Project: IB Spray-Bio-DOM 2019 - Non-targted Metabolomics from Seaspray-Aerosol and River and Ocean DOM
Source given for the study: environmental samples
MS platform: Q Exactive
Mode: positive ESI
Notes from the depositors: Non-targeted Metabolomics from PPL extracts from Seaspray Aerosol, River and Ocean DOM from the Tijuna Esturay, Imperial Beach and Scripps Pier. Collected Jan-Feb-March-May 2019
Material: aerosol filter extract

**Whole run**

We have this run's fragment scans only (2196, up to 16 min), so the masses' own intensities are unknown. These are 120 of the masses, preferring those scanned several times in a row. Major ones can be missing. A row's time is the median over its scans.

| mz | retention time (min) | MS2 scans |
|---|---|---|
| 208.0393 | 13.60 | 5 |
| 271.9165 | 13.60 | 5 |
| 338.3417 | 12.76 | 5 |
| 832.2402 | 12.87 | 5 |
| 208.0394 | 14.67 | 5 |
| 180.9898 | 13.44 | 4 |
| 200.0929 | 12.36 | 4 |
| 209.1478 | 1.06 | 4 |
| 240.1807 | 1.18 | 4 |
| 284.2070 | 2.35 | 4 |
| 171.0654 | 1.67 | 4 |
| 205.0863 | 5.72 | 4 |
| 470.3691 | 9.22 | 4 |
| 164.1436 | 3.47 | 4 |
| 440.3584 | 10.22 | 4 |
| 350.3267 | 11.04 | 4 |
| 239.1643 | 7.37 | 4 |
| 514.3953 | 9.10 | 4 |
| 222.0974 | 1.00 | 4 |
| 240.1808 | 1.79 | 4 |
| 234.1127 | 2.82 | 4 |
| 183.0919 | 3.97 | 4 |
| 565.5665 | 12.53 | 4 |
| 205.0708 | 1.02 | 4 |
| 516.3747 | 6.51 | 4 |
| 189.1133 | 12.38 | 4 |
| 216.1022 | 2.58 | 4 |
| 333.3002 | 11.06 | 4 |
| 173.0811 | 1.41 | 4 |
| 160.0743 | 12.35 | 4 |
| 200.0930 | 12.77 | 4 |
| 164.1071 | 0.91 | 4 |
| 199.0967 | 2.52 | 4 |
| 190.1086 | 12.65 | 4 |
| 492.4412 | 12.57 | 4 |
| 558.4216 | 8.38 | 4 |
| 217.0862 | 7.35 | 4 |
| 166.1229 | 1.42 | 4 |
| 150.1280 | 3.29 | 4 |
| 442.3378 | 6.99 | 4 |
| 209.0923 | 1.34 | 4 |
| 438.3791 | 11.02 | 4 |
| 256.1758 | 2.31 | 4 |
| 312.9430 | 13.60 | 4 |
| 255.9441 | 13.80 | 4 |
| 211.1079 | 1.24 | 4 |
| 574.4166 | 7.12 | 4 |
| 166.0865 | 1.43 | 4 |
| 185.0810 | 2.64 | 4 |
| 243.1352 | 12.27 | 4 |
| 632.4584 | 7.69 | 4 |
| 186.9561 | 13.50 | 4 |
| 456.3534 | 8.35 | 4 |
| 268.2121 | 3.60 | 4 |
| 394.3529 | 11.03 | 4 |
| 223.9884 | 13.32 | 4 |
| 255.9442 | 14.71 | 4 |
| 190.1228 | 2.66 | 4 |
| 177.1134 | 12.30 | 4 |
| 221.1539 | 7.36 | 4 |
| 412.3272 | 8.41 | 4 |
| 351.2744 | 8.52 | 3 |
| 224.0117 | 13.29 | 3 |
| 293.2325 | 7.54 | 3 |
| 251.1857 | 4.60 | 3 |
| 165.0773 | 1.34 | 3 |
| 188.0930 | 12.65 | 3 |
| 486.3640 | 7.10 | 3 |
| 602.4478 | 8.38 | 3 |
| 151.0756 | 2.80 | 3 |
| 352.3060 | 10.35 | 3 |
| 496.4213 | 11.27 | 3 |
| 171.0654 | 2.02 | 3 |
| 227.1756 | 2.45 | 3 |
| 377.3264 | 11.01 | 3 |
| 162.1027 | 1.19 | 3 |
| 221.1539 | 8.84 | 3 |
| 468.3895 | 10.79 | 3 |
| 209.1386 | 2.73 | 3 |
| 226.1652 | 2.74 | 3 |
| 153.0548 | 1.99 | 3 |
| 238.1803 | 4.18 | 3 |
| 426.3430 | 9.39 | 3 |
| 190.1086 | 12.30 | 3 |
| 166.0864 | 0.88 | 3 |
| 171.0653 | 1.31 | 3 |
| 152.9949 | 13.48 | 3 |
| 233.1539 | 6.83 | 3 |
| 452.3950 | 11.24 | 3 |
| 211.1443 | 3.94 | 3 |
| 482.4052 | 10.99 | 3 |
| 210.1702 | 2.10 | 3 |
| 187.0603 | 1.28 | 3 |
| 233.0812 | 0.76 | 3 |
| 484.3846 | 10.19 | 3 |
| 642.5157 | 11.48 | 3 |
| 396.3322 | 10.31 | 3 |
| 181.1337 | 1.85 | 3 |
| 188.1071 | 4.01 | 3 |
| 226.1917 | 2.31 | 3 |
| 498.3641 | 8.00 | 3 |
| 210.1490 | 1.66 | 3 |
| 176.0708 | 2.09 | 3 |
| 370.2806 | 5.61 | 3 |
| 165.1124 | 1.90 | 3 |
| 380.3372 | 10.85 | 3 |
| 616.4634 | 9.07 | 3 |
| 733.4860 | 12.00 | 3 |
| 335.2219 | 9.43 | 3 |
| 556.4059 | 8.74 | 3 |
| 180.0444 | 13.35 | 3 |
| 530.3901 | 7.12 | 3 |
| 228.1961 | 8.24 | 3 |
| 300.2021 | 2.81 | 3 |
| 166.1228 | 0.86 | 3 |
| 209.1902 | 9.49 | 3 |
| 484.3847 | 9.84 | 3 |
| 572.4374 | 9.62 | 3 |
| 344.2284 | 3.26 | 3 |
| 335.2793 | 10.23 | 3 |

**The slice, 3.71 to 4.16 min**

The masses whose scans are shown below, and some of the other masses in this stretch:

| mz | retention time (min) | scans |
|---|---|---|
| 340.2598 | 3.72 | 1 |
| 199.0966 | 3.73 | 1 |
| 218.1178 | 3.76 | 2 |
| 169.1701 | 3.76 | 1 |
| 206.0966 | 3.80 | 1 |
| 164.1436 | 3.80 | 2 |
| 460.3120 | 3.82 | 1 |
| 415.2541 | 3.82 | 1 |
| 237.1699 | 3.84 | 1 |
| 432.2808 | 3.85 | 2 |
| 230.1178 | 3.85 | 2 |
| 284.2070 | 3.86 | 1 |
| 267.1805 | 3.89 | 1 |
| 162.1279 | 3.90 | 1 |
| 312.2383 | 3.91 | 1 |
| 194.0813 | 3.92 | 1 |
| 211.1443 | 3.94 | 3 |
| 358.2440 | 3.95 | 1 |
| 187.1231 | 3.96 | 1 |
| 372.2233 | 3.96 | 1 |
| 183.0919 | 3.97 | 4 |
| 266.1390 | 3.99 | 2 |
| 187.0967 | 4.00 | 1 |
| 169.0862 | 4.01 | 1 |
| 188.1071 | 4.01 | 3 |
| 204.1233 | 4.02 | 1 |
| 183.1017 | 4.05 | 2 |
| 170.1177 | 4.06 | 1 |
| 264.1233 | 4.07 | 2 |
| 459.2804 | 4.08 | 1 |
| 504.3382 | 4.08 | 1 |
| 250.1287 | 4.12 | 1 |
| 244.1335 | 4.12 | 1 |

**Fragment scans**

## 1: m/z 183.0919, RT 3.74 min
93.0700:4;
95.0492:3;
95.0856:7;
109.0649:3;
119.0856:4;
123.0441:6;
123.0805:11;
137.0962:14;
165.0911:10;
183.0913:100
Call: Ion formula C12H11N2+; adduct and structure open. Possibly formed in the source.

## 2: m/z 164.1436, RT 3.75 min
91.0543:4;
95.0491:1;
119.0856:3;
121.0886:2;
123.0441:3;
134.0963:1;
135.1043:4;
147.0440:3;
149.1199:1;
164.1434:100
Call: C11H18N+; most likely C11H17N as [M+H]+. No structure assigned.
Annotated peaks: 91.0543 C7H7+ loss of C4H11N; 119.0856 C9H11+ loss of C2H7N; 121.0886 C8H11N+•; 134.0963 C9H12N+ loss of C2H6; 135.1043 C9H13N+•; 149.1199 C10H15N+•; 164.1434 C11H18N+ precursor

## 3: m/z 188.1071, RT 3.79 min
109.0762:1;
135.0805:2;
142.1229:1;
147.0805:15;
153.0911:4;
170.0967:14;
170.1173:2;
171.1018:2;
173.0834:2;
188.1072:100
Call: Tentative composition C12H14NO+.
Annotated peaks: 135.0805 C9H11O+ loss of C3H3N; 147.0805 C10H11O+ loss of C2H3N; 170.0967 C12H12N+ loss of H2O; 173.0834 C11H11NO+•; 188.1072 C12H14NO+ precursor

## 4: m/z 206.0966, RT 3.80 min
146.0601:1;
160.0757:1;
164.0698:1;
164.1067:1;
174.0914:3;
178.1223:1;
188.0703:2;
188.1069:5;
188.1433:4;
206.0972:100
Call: No confident match or formula.

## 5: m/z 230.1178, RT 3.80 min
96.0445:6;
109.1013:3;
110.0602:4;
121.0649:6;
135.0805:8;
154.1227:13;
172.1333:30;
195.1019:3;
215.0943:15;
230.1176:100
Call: C14H16NO2+; most likely C14H15NO2 as [M+H]+. No structure assigned.

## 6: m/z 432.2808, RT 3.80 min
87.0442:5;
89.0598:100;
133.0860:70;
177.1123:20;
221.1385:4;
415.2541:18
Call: [M+NH4]+ of C18H38O10, probably Nonaethylene glycol, OCCOCCOCCOCCOCCOCCOCCOCCOCCO. Likely class: Organooxygen compounds.
Annotated peaks: 87.0442 C4H7O2+; 89.0598 C4H9O2+; 133.0860 C6H13O3+; 177.1123 C8H17O4+; 415.2541 C18H39O10+ loss of NH3
Ranked candidates for C18H38O10 [M+NH4]+: Nonaethylene glycol, OCCOCCOCCOCCOCCOCCOCCOCCOCCO: 72%; other: 28%

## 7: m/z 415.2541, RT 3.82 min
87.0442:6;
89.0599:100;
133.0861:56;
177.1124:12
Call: Comes out with scan 6, and the two masses fit one molecule, C18H38O10, as [M+NH4]+ there and [M+H]+ here. Formula C18H38O10, ion [M+H]+. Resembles Nonaethylene glycol (O(CCOCCOCCO)CCOCCOCCOCCOCCOCCO) but not peak for peak; possibly an isomer. Class: Organic oxygen compounds / Organooxygen compounds.
Annotated peaks: 87.0442 C4H7O2+; 89.0599 C4H9O2+; 133.0861 C6H13O3+; 177.1124 C8H17O4+

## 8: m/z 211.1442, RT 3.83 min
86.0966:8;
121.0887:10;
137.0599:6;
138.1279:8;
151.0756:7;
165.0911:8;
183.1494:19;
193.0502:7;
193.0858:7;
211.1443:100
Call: Ion formula C11H19N2O2+; adduct and structure open.
Annotated peaks: 86.0966 C5H12N+ loss of C6H7NO2; 121.0887 C8H11N+•; 137.0599 C8H9O2+ loss of C3H10N2; 138.1279 C9H16N+ loss of C2H3NO2; 151.0756 C9H11O2+ loss of C2H8N2; 165.0911 C10H13O2+ loss of CH6N2; 183.1494 C10H19N2O+ loss of CO; 211.1443 C11H19N2O2+ precursor

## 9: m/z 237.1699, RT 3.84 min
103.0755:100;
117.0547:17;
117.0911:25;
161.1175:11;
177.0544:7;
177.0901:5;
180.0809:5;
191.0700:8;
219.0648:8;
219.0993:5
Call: C11H25O5+; most likely C11H24O5 as [M+H]+. No structure assigned. Likely class: Organooxygen compounds.
Annotated peaks: 103.0755 C5H11O2+ loss of C6H14O3; 117.0547 C5H9O3+; 117.0911 C6H13O2+ loss of C5H12O3; 161.1175 C8H17O3+ loss of C3H8O2

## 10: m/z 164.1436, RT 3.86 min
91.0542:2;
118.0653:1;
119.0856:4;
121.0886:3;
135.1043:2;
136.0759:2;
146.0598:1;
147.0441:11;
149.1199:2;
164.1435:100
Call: C11H18N+; most likely C11H17N as [M+H]+. No structure assigned.

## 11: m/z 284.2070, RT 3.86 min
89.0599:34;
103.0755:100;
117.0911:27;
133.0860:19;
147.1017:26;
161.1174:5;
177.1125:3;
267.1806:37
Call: C12H30NO6+; most likely C12H26O6 as [M+NH4]+. No structure assigned. Likely class: Organooxygen compounds.
Annotated peaks: 89.0599 C4H9O2+; 103.0755 C5H11O2+; 117.0911 C6H13O2+; 133.0860 C6H13O3+; 147.1017 C7H15O3+; 267.1806 C12H27O6+ loss of NH3

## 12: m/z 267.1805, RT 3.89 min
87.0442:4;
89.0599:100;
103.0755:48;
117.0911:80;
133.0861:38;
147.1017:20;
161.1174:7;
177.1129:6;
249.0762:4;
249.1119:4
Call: Appears at about the same time as scan 11, and together they fit one molecule, C12H26O6, as [M+NH4]+ there and [M+H]+ here. The ion is then C12H27O6+.
Annotated peaks: 87.0442 C4H7O2+; 89.0599 C4H9O2+ loss of C8H18O4; 103.0755 C5H11O2+ loss of C7H16O4; 117.0911 C6H13O2+ loss of C6H14O4; 133.0861 C6H13O3+ loss of C6H14O3; 147.1017 C7H15O3+ loss of C5H12O3; 161.1174 C8H17O3+ loss of C4H10O3; 177.1129 C8H17O4+ loss of C4H10O2
Ranked candidates for C12H26O6 [M+H]+: 3,6,9,12,15-Pentaoxaheptadecan-1-ol, CCOCCOCCOCCOCCOCCO: 35%; other: 65%

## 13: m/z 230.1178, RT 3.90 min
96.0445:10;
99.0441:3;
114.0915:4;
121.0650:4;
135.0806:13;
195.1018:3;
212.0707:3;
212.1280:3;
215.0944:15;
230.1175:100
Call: Ion formula C14H16NO2+; adduct and structure open.
Annotated peaks: 96.0445 C5H6NO+ loss of C9H10O; 99.0441 C5H7O2+ loss of C9H9N; 114.0915 C6H12NO+ loss of C8H4O; 121.0650 C8H9O+ loss of C6H7NO; 135.0806 C9H11O+ loss of C5H5NO; 215.0944 C13H13NO2+•; 230.1175 C14H16NO2+ precursor

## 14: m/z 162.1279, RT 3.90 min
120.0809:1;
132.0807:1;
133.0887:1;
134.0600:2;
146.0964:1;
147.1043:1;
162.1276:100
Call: Ion formula C11H16N+; adduct and structure open.
Annotated peaks: 120.0809 C8H10N+ loss of C3H6; 132.0807 C9H10N+ loss of C2H6; 146.0964 C10H12N+ loss of CH4; 147.1043 C10H13N+•; 162.1276 C11H16N+ precursor
Ranked candidates for C11H15N [M+H]+: CCc1cncc2c1CCC2C (in silico): 10%; other: 90%

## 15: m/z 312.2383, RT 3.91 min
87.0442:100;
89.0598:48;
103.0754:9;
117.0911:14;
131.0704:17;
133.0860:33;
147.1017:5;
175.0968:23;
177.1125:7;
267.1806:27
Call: C14H34NO6+; most likely C14H30O6 as [M+NH4]+. No structure assigned.
Annotated peaks: 87.0442 C4H7O2+; 89.0598 C4H9O2+; 103.0754 C5H11O2+; 117.0911 C6H13O2+; 131.0704 C6H11O3+; 133.0860 C6H13O3+; 147.1017 C7H15O3+; 267.1806 C12H27O6+ loss of C2H7N

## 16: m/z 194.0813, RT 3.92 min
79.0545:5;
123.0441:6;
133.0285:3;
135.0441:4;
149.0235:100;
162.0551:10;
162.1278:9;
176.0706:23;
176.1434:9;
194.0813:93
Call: C10H12NO3+; most likely C10H11NO3 as [M+H]+. No structure assigned. Likely class: Benzene and substituted derivatives.
Annotated peaks: 79.0545 C6H7+ loss of C4H5NO3; 123.0441 C7H7O2+ loss of C3H5NO; 135.0441 C8H7O2+ loss of C2H5NO; 149.0235 C8H5O3+ loss of C2H7N; 162.0551 C9H8NO2+ loss of CH4O; 176.0706 C10H10NO2+ loss of H2O; 194.0813 C10H12NO3+ precursor

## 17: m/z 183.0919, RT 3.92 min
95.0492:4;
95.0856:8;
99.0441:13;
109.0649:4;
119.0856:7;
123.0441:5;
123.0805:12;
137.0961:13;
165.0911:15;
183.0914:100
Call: Small ions: 119.0856 C9H11+, 95.0856 C7H11+.

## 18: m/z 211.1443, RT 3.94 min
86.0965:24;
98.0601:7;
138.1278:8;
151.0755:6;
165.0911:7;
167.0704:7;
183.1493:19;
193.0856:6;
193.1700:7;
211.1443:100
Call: Ion formula C11H19N2O2+; adduct and structure open.
Annotated peaks: 86.0965 C5H12N+ loss of C6H7NO2; 98.0601 C5H8NO+ loss of C6H11NO; 138.1278 C9H16N+ loss of C2H3NO2; 151.0755 C9H11O2+ loss of C2H8N2; 165.0911 C10H13O2+ loss of CH6N2; 183.1493 C10H19N2O+ loss of CO; 211.1443 C11H19N2O2+ precursor

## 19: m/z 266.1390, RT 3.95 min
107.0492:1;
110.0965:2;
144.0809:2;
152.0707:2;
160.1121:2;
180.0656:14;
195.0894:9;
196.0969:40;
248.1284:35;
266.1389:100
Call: Ion formula C14H20NO4+; adduct and structure open.
Annotated peaks: 110.0965 C7H12N+ loss of C7H8O4; 144.0809 C10H10N+ loss of C4H10O4; 160.1121 C11H14N+ loss of C3H6O4; 180.0656 C9H10NO3+ loss of C5H10O; 195.0894 C10H13NO3+•; 196.0969 C10H14NO3+ loss of C4H6O; 248.1284 C14H18NO3+ loss of H2O; 266.1389 C14H20NO4+ precursor

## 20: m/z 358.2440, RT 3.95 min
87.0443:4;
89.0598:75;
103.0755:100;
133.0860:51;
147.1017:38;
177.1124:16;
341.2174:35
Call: [M+NH4]+ of C15H32O8, probably COCCOCCOCCOCCOCCOCCOCCO. Likely class: Organooxygen compounds.
Annotated peaks: 89.0598 C4H9O2+; 103.0755 C5H11O2+; 133.0860 C6H13O3+; 147.1017 C7H15O3+; 177.1124 C8H17O4+; 341.2174 C15H33O8+ loss of NH3
Ranked candidates for C15H32O8 [M+NH4]+: COCCOCCOCCOCCOCCOCCOCCO: 76%; other: 24%

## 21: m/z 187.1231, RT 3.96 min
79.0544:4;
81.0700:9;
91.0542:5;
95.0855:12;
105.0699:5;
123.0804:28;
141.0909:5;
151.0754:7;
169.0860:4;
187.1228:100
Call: Small ions: 105.0699 C8H9+, 95.0855 C7H11+, 91.0542 C7H7+, 81.0700 C6H9+, 79.0544 C6H7+. Commonly read as 91.0542 (benzyl or tropylium), though other structures fit.

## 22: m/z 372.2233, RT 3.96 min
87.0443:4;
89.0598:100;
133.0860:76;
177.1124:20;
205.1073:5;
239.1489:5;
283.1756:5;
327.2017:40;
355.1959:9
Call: C15H34NO9+; most likely C15H30O9 as [M+NH4]+. No structure assigned. Likely class: Carboxylic acids and derivatives.
Annotated peaks: 89.0598 C4H9O2+; 133.0860 C6H13O3+; 177.1124 C8H17O4+ loss of C7H17NO5; 239.1489 C10H23O6+ loss of C5H11NO3; 283.1756 C12H27O7+ loss of C3H7NO2; 327.2017 C14H31O8+ loss of CH3NO; 355.1959 C15H31O9+ loss of NH3
Ranked candidates for C15H30O9 [M+NH4]+: O=C(O)CCOCCOCCOCCOCCOCCOCCO: 43%; COC(=O)COCCOCCOCCOCCOCCOCCO: 9%; other: 48%

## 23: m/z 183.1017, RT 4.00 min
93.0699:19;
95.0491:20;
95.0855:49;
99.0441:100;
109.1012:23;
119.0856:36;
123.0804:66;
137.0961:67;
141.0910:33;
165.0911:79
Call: Ion formula C10H15O3+; adduct and structure open.
Annotated peaks: 93.0699 C7H9+ loss of C3H6O3; 95.0491 C6H7O+ loss of C4H8O2; 95.0855 C7H11+ loss of C3H4O3; 99.0441 C5H7O2+ loss of C5H8O; 109.1012 C8H13+ loss of C2H2O3; 119.0856 C9H11+ loss of CH2O2 + H2O; 123.0804 C8H11O+ loss of C2H4O2; 137.0961 C9H13O+ loss of CH2O2; 141.0910 C8H13O2+ loss of C2H2O; 165.0911 C10H13O2+ loss of H2O

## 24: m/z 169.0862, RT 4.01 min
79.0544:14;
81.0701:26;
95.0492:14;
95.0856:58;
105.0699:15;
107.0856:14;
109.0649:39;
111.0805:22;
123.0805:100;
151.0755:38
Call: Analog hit: 3,4-dihydroxyphenylglycol | OCC(O)c1ccc(O)c(O)c1 | [M+H-H2O]+ | delta +16.0313 | +CH4. 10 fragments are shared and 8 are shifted. Ion formula C9H13O3+. The scaffold is a hypothesis.
Annotated peaks: 79.0544 C6H7+ loss of C3H6O3; 81.0701 C6H9+ loss of C3H4O3; 95.0492 C6H7O+ loss of C3H6O2; 95.0856 C7H11+ loss of C2H2O3; 107.0856 C8H11+ loss of CH2O3; 109.0649 C7H9O+ loss of C2H4O2; 111.0805 C7H11O+ loss of C2H2O2; 123.0805 C8H11O+ loss of CH2O2; 151.0755 C9H11O2+ loss of H2O

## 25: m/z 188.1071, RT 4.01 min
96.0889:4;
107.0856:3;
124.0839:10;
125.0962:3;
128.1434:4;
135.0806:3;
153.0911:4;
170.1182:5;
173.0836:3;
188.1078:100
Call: Tentative composition C12H14NO+. The call may need more than this one scan.

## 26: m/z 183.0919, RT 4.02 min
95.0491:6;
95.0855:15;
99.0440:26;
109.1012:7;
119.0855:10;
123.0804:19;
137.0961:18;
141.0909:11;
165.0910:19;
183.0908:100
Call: Small ions: 119.0855 C9H11+, 109.1012 C8H13+, 95.0855 C7H11+.

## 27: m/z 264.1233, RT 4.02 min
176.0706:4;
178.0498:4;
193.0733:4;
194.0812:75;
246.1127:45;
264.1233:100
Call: C14H18NO4+; most likely C14H17NO4 as [M+H]+. No structure assigned.
Annotated peaks: 176.0706 C10H10NO2+ loss of C4H8O2; 178.0498 C9H8NO3+ loss of C5H10O; 194.0812 C10H12NO3+ loss of C4H6O; 246.1127 C14H16NO3+ loss of H2O; 264.1233 C14H18NO4+ precursor
Ranked candidates for C14H17NO4 [M+H]+: N-(7-acetyl-2,3-dihydro-1,4-benzodioxin-6-yl)butanamide, CCCC(=O)Nc1cc2c(cc1C(C)=O)OCCO2: 11%; other: 89%

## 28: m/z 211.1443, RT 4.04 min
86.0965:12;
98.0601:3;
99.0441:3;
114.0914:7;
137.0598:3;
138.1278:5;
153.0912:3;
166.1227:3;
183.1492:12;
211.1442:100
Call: Ion formula C11H19N2O2+; adduct and structure open.
Annotated peaks: 86.0965 C5H12N+ loss of C6H7NO2; 98.0601 C5H8NO+ loss of C6H11NO; 99.0441 C5H7O2+ loss of C6H12N2; 114.0914 C6H12NO+ loss of C5H7NO; 137.0598 C8H9O2+ loss of C3H10N2; 138.1278 C9H16N+ loss of C2H3NO2; 153.0912 C9H13O2+ loss of C2H6N2; 166.1227 C10H16NO+ loss of CH3NO; 183.1492 C10H19N2O+ loss of CO; 211.1442 C11H19N2O2+ precursor

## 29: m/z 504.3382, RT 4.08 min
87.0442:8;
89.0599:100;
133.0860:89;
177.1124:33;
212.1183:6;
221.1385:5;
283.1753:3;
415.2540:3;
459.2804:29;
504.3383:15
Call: [M+NH4]+ of C22H46O11; best candidate, uncertain: CCOCCOCCOCCOCCOCCOCCOCCOCCOCCOCCO. Likely class: Organooxygen compounds.
Annotated peaks: 87.0442 C4H7O2+; 89.0599 C4H9O2+; 133.0860 C6H13O3+; 177.1124 C8H17O4+; 221.1385 C10H21O5+; 459.2804 C20H43O11+ loss of C2H7N; 504.3383 C22H50NO11+ precursor
Ranked candidates for C22H46O11 [M+NH4]+: CCOCCOCCOCCOCCOCCOCCOCCOCCOCCOCCO: 64%; OCCOCCOCCOCCOCCCCOCCOCCOCCOCCOCCO: 3%; other: 33%

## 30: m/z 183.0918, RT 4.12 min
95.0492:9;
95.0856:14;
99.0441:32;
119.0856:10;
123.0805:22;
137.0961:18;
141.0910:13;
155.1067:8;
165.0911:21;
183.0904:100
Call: Small ions: 119.0856 C9H11+, 95.0856 C7H11+.

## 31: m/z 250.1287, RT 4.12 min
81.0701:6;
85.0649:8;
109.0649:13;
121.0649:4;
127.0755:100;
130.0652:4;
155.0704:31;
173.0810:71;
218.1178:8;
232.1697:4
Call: C10H20NO6+; most likely C10H16O6 as [M+NH4]+. No structure assigned. Likely class: Carboxylic acids and derivatives.
Annotated peaks: 81.0701 C6H9+ loss of C4H11NO6; 85.0649 C5H9O+ loss of C5H11NO5; 109.0649 C7H9O+; 127.0755 C7H11O2+ loss of C3H9NO4; 155.0704 C8H11O3+; 173.0810 C8H13O4+ loss of C2H7NO2
Ranked candidates for C10H16O6 [M+NH4]+: 4-acetyloxyoctanedioic acid, CC(=O)OC(CCCC(=O)O)CCC(=O)O: 10%; other: 90%

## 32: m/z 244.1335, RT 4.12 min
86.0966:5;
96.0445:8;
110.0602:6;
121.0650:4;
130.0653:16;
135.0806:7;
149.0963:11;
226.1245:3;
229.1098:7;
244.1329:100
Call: Ion formula C15H18NO2+; adduct and structure open.
Annotated peaks: 86.0966 C5H12N+ loss of C10H6O2; 96.0445 C5H6NO+ loss of C10H12O; 110.0602 C6H8NO+ loss of C9H10O; 121.0650 C8H9O+ loss of C7H9NO; 130.0653 C9H8N+ loss of C6H10O2; 135.0806 C9H11O+ loss of C6H7NO; 149.0963 C10H13O+ loss of C5H5NO; 229.1098 C14H15NO2+•; 244.1329 C15H18NO2+ precursor

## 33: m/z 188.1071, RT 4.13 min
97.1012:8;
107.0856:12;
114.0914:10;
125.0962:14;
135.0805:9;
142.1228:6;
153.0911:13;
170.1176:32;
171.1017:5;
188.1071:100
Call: Tentative composition C12H14NO+.

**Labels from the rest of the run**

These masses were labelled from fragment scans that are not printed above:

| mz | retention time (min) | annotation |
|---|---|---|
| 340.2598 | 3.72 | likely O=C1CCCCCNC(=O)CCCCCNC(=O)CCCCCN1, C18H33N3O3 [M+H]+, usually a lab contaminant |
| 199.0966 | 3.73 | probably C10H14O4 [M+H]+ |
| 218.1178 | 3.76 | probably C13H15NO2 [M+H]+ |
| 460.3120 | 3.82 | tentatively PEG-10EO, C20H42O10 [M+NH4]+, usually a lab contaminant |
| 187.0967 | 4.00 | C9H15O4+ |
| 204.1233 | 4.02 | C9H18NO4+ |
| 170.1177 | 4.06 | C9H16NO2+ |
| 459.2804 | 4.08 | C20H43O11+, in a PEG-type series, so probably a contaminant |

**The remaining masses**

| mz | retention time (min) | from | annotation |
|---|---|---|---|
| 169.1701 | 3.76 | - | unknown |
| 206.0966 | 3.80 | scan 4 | unknown |
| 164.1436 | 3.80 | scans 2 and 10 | probably C11H17N [M+H]+ |
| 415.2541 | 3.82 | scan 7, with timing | probably [M+H]+ of the molecule that gives 432.2808 (likely Nonaethylene glycol), usually a lab contaminant |
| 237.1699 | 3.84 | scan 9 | probably C11H24O5 [M+H]+ |
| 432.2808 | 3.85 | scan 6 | likely Nonaethylene glycol, C18H38O10 [M+NH4]+, usually a lab contaminant |
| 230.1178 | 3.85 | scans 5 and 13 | probably C14H15NO2 [M+H]+ |
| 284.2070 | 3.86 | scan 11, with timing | probably [M+NH4]+ of the molecule that gives 267.1805 (C12H26O6) |
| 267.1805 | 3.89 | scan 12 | probably C12H26O6 [M+H]+ |
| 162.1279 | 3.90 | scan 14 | C11H16N+ |
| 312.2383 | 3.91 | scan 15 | probably C14H30O6 [M+NH4]+ |
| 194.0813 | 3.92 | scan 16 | probably C10H11NO3 [M+H]+ |
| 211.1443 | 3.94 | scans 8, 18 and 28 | C11H19N2O2+ |
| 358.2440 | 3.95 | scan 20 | likely COCCOCCOCCOCCOCCOCCOCCO, C15H32O8 [M+NH4]+, usually a lab contaminant |
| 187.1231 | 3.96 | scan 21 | unknown |
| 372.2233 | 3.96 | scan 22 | probably C15H30O9 [M+NH4]+ |
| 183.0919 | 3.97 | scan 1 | probably C12H11N2+ |
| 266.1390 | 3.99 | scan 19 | C14H20NO4+ |
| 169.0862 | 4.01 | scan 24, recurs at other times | C9H13O3+ (perhaps background, or a peak's tail) |
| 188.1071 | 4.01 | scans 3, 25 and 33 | tentatively C12H14NO+ |
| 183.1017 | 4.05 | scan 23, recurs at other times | C10H15O3+ (perhaps background, or a peak's tail) |
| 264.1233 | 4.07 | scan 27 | probably C14H17NO4 [M+H]+ |
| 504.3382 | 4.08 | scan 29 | tentatively CCOCCOCCOCCOCCOCCOCCOCCOCCOCCOCCO, C22H46O11 [M+NH4]+, usually a lab contaminant |
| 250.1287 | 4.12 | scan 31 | probably C10H16O6 [M+NH4]+ |
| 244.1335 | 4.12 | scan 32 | C15H18NO2+ |

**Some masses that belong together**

- At 3.85 min, 2 masses probably come from one molecule, likely Nonaethylene glycol (C18H38O10), usually a lab contaminant: 432.2808 [M+NH4]+ and 415.2541 [M+H]+.
- At 3.89 min, 2 masses probably come from one molecule, C12H26O6: 267.1805 [M+H]+ and 284.2070 [M+NH4]+.